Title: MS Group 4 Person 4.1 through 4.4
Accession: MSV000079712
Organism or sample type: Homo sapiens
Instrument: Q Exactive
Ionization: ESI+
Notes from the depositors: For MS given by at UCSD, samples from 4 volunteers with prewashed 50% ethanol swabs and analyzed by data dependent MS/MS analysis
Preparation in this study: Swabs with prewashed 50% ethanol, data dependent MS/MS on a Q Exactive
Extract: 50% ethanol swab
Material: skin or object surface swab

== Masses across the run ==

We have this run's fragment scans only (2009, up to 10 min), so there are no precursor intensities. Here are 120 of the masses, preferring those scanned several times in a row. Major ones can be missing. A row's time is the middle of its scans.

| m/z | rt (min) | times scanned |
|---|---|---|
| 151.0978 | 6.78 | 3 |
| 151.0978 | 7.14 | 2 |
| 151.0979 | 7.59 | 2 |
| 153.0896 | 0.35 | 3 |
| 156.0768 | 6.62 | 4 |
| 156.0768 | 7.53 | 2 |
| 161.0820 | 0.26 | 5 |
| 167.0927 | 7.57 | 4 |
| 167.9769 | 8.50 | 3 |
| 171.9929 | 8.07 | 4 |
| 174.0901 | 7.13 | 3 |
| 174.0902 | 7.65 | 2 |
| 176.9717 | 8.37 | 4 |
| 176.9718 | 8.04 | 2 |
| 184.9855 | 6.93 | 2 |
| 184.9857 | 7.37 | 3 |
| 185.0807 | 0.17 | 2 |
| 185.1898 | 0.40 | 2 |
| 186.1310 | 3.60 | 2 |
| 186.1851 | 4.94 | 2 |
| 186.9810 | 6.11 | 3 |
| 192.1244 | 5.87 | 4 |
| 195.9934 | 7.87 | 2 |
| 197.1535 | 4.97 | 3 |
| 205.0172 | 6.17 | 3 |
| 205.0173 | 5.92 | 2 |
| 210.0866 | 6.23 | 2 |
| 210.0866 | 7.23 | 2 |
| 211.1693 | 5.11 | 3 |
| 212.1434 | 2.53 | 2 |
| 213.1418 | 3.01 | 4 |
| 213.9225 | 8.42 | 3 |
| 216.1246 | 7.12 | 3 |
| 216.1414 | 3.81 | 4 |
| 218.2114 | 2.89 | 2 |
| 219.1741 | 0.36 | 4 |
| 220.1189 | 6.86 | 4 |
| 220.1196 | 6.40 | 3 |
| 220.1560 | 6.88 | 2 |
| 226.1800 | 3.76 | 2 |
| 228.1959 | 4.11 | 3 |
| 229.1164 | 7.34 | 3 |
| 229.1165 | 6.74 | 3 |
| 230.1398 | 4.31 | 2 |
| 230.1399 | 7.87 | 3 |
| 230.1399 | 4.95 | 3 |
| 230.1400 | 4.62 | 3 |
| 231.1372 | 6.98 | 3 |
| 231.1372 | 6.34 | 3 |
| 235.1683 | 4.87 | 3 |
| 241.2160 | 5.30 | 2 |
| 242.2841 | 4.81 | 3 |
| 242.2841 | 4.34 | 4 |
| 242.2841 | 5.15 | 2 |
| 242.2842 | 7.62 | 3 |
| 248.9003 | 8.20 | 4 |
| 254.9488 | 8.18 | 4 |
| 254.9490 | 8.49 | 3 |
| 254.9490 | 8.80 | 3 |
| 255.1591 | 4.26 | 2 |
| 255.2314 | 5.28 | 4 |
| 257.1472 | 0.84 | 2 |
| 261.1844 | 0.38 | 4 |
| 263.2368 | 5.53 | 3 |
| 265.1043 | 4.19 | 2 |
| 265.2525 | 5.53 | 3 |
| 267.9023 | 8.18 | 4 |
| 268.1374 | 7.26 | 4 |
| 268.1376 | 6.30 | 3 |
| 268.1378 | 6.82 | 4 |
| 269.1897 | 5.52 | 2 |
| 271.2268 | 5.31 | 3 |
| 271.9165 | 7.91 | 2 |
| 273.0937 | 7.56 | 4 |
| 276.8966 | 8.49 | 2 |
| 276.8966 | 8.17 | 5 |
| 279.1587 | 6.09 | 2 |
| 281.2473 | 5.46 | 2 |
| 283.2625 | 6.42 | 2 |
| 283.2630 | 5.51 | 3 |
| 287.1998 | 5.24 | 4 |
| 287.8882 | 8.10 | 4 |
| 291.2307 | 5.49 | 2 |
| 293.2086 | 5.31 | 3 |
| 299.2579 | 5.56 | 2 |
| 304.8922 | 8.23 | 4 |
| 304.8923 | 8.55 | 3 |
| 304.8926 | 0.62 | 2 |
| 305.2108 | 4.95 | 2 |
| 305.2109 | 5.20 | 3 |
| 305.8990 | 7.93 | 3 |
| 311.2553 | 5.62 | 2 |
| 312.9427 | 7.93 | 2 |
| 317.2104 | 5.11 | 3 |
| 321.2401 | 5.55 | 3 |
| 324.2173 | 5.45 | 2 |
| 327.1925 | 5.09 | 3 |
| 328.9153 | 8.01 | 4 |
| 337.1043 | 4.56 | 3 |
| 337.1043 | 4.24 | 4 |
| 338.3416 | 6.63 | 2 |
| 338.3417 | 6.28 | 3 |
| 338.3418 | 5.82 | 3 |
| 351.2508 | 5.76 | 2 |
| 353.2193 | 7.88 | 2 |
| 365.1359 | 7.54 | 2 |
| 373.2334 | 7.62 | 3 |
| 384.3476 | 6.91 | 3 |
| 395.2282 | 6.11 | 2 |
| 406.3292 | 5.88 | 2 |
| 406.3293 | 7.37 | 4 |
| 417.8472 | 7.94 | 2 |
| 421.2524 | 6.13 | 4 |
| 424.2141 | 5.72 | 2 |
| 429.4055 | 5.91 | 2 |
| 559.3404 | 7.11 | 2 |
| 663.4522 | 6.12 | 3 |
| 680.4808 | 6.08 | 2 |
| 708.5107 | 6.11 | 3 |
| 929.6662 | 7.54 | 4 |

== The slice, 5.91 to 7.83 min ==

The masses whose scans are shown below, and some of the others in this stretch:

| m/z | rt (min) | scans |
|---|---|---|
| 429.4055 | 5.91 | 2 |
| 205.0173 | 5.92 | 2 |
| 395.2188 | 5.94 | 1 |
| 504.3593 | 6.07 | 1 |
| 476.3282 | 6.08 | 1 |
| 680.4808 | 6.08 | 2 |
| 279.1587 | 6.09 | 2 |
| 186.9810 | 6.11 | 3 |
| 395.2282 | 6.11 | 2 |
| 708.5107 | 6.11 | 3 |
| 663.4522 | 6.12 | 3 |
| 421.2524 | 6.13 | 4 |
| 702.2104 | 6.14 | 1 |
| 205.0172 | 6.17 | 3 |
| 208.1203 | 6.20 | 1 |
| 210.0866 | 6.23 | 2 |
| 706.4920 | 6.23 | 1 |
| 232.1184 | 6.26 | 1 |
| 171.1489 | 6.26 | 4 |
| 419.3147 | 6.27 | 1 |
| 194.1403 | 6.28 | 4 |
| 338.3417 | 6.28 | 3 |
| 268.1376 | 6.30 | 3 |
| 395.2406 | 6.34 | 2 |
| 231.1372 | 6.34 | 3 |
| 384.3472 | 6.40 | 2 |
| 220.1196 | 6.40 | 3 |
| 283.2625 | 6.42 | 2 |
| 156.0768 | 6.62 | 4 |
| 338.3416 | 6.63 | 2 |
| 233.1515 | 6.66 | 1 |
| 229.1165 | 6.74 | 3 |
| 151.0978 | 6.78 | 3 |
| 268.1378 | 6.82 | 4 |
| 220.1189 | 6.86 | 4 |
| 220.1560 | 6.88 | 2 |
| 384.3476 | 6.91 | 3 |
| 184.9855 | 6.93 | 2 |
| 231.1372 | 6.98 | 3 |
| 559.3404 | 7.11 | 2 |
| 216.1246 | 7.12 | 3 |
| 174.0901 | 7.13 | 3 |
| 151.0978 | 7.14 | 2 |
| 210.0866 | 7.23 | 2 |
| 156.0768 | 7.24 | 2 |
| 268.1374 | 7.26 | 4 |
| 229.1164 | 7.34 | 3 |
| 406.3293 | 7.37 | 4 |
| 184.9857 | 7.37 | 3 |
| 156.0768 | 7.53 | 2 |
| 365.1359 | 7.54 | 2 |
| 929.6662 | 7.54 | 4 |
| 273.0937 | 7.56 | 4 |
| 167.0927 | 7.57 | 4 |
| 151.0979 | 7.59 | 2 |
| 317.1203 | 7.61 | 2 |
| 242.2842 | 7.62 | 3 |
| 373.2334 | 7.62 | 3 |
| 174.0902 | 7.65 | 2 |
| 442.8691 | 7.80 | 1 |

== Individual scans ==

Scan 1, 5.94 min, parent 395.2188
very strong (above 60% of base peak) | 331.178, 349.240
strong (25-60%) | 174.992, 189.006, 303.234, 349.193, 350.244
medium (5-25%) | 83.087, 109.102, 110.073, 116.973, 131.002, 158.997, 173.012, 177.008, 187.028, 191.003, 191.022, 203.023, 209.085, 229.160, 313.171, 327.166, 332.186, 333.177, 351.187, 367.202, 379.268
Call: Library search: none. No formula scored well. Low-mass fragments fit 109.102 C8H13+.

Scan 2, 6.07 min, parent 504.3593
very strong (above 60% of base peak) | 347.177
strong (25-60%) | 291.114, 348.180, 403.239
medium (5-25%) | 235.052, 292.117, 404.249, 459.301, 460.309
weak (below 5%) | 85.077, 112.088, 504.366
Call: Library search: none. Candidate ion formulas, none certain: C32H46N3O2+, score 0.12.

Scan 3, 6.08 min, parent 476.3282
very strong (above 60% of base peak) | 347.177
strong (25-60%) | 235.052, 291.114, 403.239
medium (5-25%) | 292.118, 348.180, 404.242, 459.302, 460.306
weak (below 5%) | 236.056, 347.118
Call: Tentatively bis(2,4-ditert-butylphenyl) hydrogen phosphite, CC(C)(C)c1ccc(OP(O)Oc2ccc(C(C)(C)C)cc2C(C)(C)C)c(C(C)(C)C)c1 (C28H43O3P, [M+NH4]+). (p = 0.59).
Possible structures for C28H43O3P [M+NH4]+ (probability):
- bis(2,4-ditert-butylphenyl) hydrogen phosphite, CC(C)(C)c1ccc(OP(O)Oc2ccc(C(C)(C)C)cc2C(C)(C)C)c(C(C)(C)C)c1: 59%
- none of these: 41%
Annotated peaks:
- 459.302 C28H44O3P+ (NH3 lost)
- 403.239 C24H36O3P+ (C4H11N lost)
- 347.177 C20H28O3P+ (C8H19N lost)
- 291.114 C16H20O3P+ (C12H27N lost)
- 235.052 C12H12O3P+

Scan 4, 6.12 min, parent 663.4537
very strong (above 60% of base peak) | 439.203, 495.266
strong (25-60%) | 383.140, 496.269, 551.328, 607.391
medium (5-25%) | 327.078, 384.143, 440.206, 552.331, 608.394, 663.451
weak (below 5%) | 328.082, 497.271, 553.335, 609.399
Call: C42H63O4P, seen as [M+H]+. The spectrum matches Tris(2,4-di-tert-butylphenyl)phosphate, CC(C)(C)c1ccc(OP(=O)(Oc2ccc(C(C)(C)C)cc2C(C)(C)C)Oc2ccc(C(C)(C)C)cc2C(C)(C)C)c(C(C)(C)C)c1 (MSI level 2).
Annotated peaks:
- 663.451 precursor
- 607.391 C38H56O4P+ (C4H8 lost)
- 551.328 C34H48O4P+ (C8H16 lost)
- 495.266 C30H40O4P+ (C12H24 lost)
- 439.203 C26H32O4P+
- 383.140 C22H24O4P+

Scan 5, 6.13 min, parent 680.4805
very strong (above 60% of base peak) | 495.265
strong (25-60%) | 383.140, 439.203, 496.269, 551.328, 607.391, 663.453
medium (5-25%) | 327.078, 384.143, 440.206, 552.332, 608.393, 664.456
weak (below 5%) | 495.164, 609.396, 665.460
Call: Appears at about the same time as scan 4, and the two masses fit one molecule, C42H63O4P, as [M+H]+ there and [M+NH4]+ here. [M+NH4]+ of C42H63O4P, probably Tris(2,4-di-tert-butylphenyl)phosphate, CC(C)(C)c1ccc(OP(=O)(Oc2ccc(C(C)(C)C)cc2C(C)(C)C)Oc2ccc(C(C)(C)C)cc2C(C)(C)C)c(C(C)(C)C)c1. (p = 0.86).
Possible structures for C42H63O4P [M+NH4]+ (probability):
- Tris(2,4-di-tert-butylphenyl)phosphate, CC(C)(C)c1ccc(OP(=O)(Oc2ccc(C(C)(C)C)cc2C(C)(C)C)Oc2ccc(C(C)(C)C)cc2C(C)(C)C)c(C(C)(C)C)c1: 86%
- none of these: 14%
Annotated peaks:
- 663.453 C42H64O4P+ (NH3 lost)
- 607.391 C38H56O4P+ (C4H11N lost)
- 551.328 C34H48O4P+ (C8H19N lost)
- 495.265 C30H40O4P+ (C12H27N lost)
- 439.203 C26H32O4P+
- 383.140 C22H24O4P+
- 327.078 C18H16O4P+

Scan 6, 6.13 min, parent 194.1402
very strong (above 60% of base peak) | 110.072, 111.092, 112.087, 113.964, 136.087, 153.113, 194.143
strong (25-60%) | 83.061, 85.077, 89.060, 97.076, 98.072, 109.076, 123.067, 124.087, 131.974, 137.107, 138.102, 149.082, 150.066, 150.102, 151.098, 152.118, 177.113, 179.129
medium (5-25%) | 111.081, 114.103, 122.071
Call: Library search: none. Candidate ion formulas, none certain: C9H16N5+, score 0.89. Top candidate: [M+H]+ of C9H15N5. Assuming C9H16N5+: peaks explained: 153.113 C7H13N4+, 152.118 C8H14N3+, 151.098 C7H11N4+, 150.102 C8H12N3+, 149.082 C7H9N4+, 138.102 C7H12N3+, 137.107 C8H13N2+, 136.087 C7H10N3+, 124.087 C6H10N3+, 123.067 C5H7N4+, 122.071 C6H8N3+, 114.103 C5H12N3+, 112.087 C5H10N3+, 111.092 C6H11N2+, 110.072 C5H8N3+, 109.076 C6H9N2+, 98.072 C4H8N3+, 97.076 C5H9N2+, 85.077 C4H9N2+, 83.061 C4H7N2+. Losses from the precursor: NH3 to 177.113, C2H7N to 149.082.

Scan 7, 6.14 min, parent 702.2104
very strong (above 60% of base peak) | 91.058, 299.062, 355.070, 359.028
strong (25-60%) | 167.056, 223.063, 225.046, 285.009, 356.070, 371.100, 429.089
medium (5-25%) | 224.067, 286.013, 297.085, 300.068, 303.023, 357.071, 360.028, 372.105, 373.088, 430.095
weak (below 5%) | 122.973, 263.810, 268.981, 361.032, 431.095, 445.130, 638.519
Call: Reads as siloxane background ion. (p = 0.95)

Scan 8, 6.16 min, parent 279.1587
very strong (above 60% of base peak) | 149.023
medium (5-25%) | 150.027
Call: C16H23O4+; most likely C16H22O4 as [M+H]+. No structure assigned. (p = 0.87). Likely class: Benzene and substituted derivatives.
Annotated peaks:
- 149.023 C8H5O3+ (C8H18O lost)

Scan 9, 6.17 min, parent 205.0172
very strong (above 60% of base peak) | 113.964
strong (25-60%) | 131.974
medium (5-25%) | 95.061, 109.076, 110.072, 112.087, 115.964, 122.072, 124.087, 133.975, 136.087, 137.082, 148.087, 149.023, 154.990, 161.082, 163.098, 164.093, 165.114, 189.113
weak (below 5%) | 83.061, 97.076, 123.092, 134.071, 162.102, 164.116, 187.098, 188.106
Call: Likely iron adduct ion: FeC7H9N4+. (p = 0.77)

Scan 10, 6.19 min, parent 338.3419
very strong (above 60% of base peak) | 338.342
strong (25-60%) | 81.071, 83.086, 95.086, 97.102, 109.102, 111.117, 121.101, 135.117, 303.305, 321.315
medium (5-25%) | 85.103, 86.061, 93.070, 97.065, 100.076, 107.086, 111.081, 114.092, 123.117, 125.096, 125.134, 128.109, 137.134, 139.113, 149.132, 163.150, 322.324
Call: C22H44NO+; most likely C22H43NO as [M+H]+. No structure assigned. (p = 0.98).
Annotated peaks:
- 338.342 precursor
- 321.315 C22H41O+ (NH3 lost)
- 303.305 C22H39+ (H2O + NH3 lost)
- 149.132 C11H17+
- 135.117 C10H15+
- 125.096 C8H13O+
- 123.117 C9H15+
- 121.101 C9H13+
- 114.092 C6H12NO+
- 111.117 C8H15+
- 111.081 C7H11O+
- 109.102 C8H13+
- 107.086 C8H11+
- 100.076 C5H10NO+
- 97.102 C7H13+
- 97.065 C6H9O+
- 95.086 C7H11+
- 93.070 C7H9+
- 83.086 C6H11+
- 81.071 C6H9+

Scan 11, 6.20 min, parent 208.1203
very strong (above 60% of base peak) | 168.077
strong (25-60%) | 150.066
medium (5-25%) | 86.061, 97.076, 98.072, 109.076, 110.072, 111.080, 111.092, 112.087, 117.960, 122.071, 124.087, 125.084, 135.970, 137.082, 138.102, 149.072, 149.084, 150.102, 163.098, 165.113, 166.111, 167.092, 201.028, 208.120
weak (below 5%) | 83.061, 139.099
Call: Tentative composition C9H14N5O+. This ion alone may not settle the call.

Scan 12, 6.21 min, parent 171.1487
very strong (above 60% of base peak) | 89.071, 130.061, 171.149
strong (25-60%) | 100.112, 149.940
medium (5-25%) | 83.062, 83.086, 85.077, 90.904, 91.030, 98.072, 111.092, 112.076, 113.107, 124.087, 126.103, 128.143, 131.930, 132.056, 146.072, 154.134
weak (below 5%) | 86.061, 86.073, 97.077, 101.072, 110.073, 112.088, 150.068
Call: Tentative composition C9H19N2O+.

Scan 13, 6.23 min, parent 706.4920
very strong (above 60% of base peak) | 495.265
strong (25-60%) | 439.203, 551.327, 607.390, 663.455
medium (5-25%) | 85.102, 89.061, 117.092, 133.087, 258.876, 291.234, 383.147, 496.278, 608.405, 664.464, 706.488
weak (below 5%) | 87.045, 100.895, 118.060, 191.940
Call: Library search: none. No formula scored well. Low-mass fragments fit 89.061 C4H9O2+, 85.102 C6H13+.

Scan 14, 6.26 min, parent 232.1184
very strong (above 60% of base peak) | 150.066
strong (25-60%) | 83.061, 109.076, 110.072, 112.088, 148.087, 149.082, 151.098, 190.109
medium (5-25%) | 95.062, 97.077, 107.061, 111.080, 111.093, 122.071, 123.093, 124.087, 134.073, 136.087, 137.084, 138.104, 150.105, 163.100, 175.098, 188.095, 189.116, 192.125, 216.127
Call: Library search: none. Candidate ion formulas, none certain: C11H14N5O+, score 0.54. Top candidate: [M+H]+ of C11H13N5O. Assuming C11H14N5O+: peaks explained: 190.109 C9H12N5+, 175.098 C9H11N4+, 151.098 C7H11N4+, 150.066 C7H8N3O+, 149.082 C7H9N4+, 148.087 C8H10N3+, 136.087 C7H10N3+, 134.073 C7H8N3+, 124.087 C6H10N3+, 123.093 C7H11N2+, 122.071 C6H8N3+, 112.088 C5H10N3+, 111.093 C6H11N2+, 111.080 C7H11O+, 110.072 C5H8N3+, 109.076 C6H9N2+, 107.061 C6H7N2+, 83.061 C4H7N2+. Losses from the precursor: C2H2O to 190.109.

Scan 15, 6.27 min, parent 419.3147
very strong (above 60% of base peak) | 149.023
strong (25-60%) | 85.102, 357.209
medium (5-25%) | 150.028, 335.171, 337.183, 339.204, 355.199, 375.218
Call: Tentatively Diisononyl phthalate, CC(C)CCCCCCOC(=O)c1ccccc1C(=O)OCCCCCCC(C)C or a related isomer (C26H42O4, [M+H]+). (p = 0.56).
Annotated peaks:
- 149.023 C8H5O3+
- 85.102 C6H13+

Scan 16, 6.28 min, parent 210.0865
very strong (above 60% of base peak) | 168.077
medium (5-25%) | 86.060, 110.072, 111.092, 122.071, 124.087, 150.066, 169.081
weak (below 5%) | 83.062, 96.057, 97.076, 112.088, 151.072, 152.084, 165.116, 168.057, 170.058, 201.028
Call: Tentative composition C9H12N3O3+. (p = 0.85).
Annotated peaks:
- 168.077 C7H10N3O2+ (C2H2O lost)
- 150.066 C7H8N3O+ (C2H4O2 lost)
- 124.087 C6H10N3+ (C3H2O3 lost)
- 122.071 C6H8N3+ (C3H4O3 lost)
- 111.092 C6H11N2+ (C3HNO3 lost)
- 110.072 C5H8N3+ (C4H4O3 lost)
- 86.060 C4H8NO+ (C5H4N2O2 lost)

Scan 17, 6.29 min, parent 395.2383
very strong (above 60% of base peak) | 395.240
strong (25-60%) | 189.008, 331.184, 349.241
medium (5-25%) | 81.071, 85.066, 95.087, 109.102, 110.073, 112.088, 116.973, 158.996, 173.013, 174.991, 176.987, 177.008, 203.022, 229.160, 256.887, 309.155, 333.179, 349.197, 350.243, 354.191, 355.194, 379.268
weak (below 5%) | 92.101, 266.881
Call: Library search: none. No formula scored well. Losses from the precursor: C2H6O to 349.197. Low-mass fragments fit 109.102 C8H13+.

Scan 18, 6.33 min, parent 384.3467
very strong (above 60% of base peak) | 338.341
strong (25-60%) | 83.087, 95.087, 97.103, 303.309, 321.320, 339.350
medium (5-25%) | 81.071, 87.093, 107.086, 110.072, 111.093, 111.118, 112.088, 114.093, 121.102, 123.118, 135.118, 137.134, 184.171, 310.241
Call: Ion formula C23H46NO3+; adduct and structure open. A better scan would help confirm this.

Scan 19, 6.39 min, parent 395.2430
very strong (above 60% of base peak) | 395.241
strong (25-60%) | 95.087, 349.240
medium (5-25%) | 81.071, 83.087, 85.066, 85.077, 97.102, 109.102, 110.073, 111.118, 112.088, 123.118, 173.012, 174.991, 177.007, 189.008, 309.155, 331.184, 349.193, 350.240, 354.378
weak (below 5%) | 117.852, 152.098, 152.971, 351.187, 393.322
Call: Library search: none. No formula scored well. Low-mass fragments fit 111.118 C8H15+, 109.102 C8H13+, 85.077 C4H9N2+, 83.087 C6H11+.

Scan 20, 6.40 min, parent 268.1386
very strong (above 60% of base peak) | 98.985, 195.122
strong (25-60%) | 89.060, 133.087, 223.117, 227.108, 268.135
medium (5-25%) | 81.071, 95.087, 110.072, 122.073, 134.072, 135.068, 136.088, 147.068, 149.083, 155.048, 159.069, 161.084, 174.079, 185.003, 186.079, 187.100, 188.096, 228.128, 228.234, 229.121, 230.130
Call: Tentative composition C10H22NO7+. This spectrum alone may not be enough to confirm it.

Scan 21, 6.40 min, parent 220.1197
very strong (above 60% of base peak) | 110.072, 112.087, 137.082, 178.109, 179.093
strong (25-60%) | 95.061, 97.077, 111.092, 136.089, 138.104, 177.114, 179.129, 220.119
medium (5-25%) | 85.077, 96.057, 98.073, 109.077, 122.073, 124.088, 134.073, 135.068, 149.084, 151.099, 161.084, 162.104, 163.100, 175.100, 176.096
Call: Tentative composition C10H14N5O+. (p = 0.69).
Annotated peaks:
- 220.119 precursor
- 179.093 C8H11N4O+ (C2H3N lost)
- 178.109 C8H12N5+ (C2H2O lost)
- 137.082 C6H9N4+ (C4H5NO lost)
- 135.068 C8H9NO+•
- 112.087 C5H10N3+ (C5H4N2O lost)
- 111.092 C6H11N2+ (C4H3N3O lost)
- 110.072 C5H8N3+ (C5H6N2O lost)
- 97.077 C5H9N2+ (C5H5N3O lost)
- 95.061 C5H7N2+ (C5H7N3O lost)

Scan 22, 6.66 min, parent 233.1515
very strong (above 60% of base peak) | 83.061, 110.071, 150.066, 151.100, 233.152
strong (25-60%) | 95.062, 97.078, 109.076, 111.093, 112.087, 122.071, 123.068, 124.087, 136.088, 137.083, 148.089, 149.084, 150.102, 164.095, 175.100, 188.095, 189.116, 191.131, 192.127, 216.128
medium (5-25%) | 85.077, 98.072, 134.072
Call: Tentative composition C11H17N6+. This ion alone may not settle the call. (p = 0.85).
Annotated peaks:
- 233.152 precursor
- 150.102 C8H12N3+ (C3H5N3 lost)
- 137.083 C6H9N4+ (C5H8N2 lost)
- 134.072 C7H8N3+ (C4H9N3 lost)
- 124.087 C6H10N3+ (C5H7N3 lost)
- 123.068 C5H7N4+ (C6H10N2 lost)
- 122.071 C6H8N3+ (C5H9N3 lost)
- 112.087 C5H10N3+ (C6H7N3 lost)
- 110.071 C5H8N3+ (C6H9N3 lost)
- 109.076 C6H9N2+ (C5H8N4 lost)
- 98.072 C4H8N3+ (C7H9N3 lost)
- 95.062 C5H7N2+ (C6H10N4 lost)
- 85.077 C4H9N2+ (C7H8N4 lost)
- 83.061 C4H7N2+ (C7H10N4 lost)

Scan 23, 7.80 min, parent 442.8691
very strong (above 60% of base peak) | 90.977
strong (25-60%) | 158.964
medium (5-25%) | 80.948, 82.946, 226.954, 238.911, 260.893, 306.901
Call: Reads as inorganic or metal-containing ion. (p = 0.80)

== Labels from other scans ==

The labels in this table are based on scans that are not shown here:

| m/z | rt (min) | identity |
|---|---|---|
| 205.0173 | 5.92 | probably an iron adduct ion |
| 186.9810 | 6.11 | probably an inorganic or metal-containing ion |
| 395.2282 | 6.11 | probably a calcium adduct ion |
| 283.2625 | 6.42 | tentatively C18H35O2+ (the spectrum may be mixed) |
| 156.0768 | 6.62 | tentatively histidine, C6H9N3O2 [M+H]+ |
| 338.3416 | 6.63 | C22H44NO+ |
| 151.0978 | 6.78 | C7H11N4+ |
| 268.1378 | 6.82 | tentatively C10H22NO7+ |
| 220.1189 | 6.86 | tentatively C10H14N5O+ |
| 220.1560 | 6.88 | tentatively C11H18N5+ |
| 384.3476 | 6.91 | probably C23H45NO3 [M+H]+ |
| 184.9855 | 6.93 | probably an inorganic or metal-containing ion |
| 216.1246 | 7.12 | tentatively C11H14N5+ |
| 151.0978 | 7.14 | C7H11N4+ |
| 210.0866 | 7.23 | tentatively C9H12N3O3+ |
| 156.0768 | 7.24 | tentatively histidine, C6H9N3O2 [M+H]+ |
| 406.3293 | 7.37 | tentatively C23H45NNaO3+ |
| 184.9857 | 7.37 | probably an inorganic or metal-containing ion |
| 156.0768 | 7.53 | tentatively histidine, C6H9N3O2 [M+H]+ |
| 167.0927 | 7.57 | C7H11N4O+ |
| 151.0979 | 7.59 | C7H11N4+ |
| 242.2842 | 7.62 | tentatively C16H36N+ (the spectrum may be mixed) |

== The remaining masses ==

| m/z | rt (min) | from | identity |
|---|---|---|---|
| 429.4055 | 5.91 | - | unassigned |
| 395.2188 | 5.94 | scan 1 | unassigned |
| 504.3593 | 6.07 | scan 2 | unassigned |
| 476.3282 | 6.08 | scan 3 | tentatively bis(2,4-ditert-butylphenyl) hydrogen phosphite, C28H43O3P [M+NH4]+, usually a lab contaminant |
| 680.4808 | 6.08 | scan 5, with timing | probably [M+NH4]+ of the molecule that gives 663.4522 (putatively Tris(2,4-di-tert-butylphenyl)phosphate), usually a lab contaminant |
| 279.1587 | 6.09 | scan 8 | probably C16H22O4 [M+H]+ |
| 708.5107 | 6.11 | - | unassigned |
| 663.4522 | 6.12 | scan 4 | putatively Tris(2,4-di-tert-butylphenyl)phosphate, C42H63O4P [M+H]+, usually a lab contaminant |
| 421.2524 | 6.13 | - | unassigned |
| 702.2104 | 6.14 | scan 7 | probably a siloxane background ion |
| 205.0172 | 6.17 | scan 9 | probably an iron adduct ion |
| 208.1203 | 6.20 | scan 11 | tentatively C9H14N5O+ |
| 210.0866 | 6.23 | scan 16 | tentatively C9H12N3O3+ |
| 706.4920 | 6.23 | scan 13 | unassigned |
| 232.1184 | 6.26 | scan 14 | unassigned |
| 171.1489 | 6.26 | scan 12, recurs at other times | tentatively C9H19N2O+ (perhaps background, or a peak's tail) |
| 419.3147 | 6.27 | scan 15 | tentatively Diisononyl phthalate or an isomer, C26H42O4 [M+H]+, usually a lab contaminant |
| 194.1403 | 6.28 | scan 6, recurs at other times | unassigned (perhaps background, or a peak's tail) |
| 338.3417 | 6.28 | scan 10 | probably C22H43NO [M+H]+ |
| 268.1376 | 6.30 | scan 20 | tentatively C10H22NO7+ |
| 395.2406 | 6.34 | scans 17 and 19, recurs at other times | unassigned (perhaps background, or a peak's tail) |
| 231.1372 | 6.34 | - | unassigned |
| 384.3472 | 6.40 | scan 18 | probably C23H46NO3+ |
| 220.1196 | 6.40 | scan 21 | tentatively C10H14N5O+ |
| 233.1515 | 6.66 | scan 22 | tentatively C11H17N6+ |
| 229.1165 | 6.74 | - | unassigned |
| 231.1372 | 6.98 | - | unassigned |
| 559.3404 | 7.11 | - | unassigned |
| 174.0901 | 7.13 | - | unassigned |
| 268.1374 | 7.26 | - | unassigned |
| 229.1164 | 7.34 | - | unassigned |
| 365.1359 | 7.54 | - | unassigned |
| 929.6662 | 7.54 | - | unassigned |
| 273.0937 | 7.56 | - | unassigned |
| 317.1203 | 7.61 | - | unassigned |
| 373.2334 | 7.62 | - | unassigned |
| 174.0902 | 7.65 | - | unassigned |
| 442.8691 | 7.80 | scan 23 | probably an inorganic or metal-containing ion |

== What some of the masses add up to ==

- At 6.12 min, 2 masses probably come from one molecule, putatively Tris(2,4-di-tert-butylphenyl)phosphate (C42H63O4P), usually a lab contaminant: 663.4522 [M+H]+ and 680.4808 [M+NH4]+.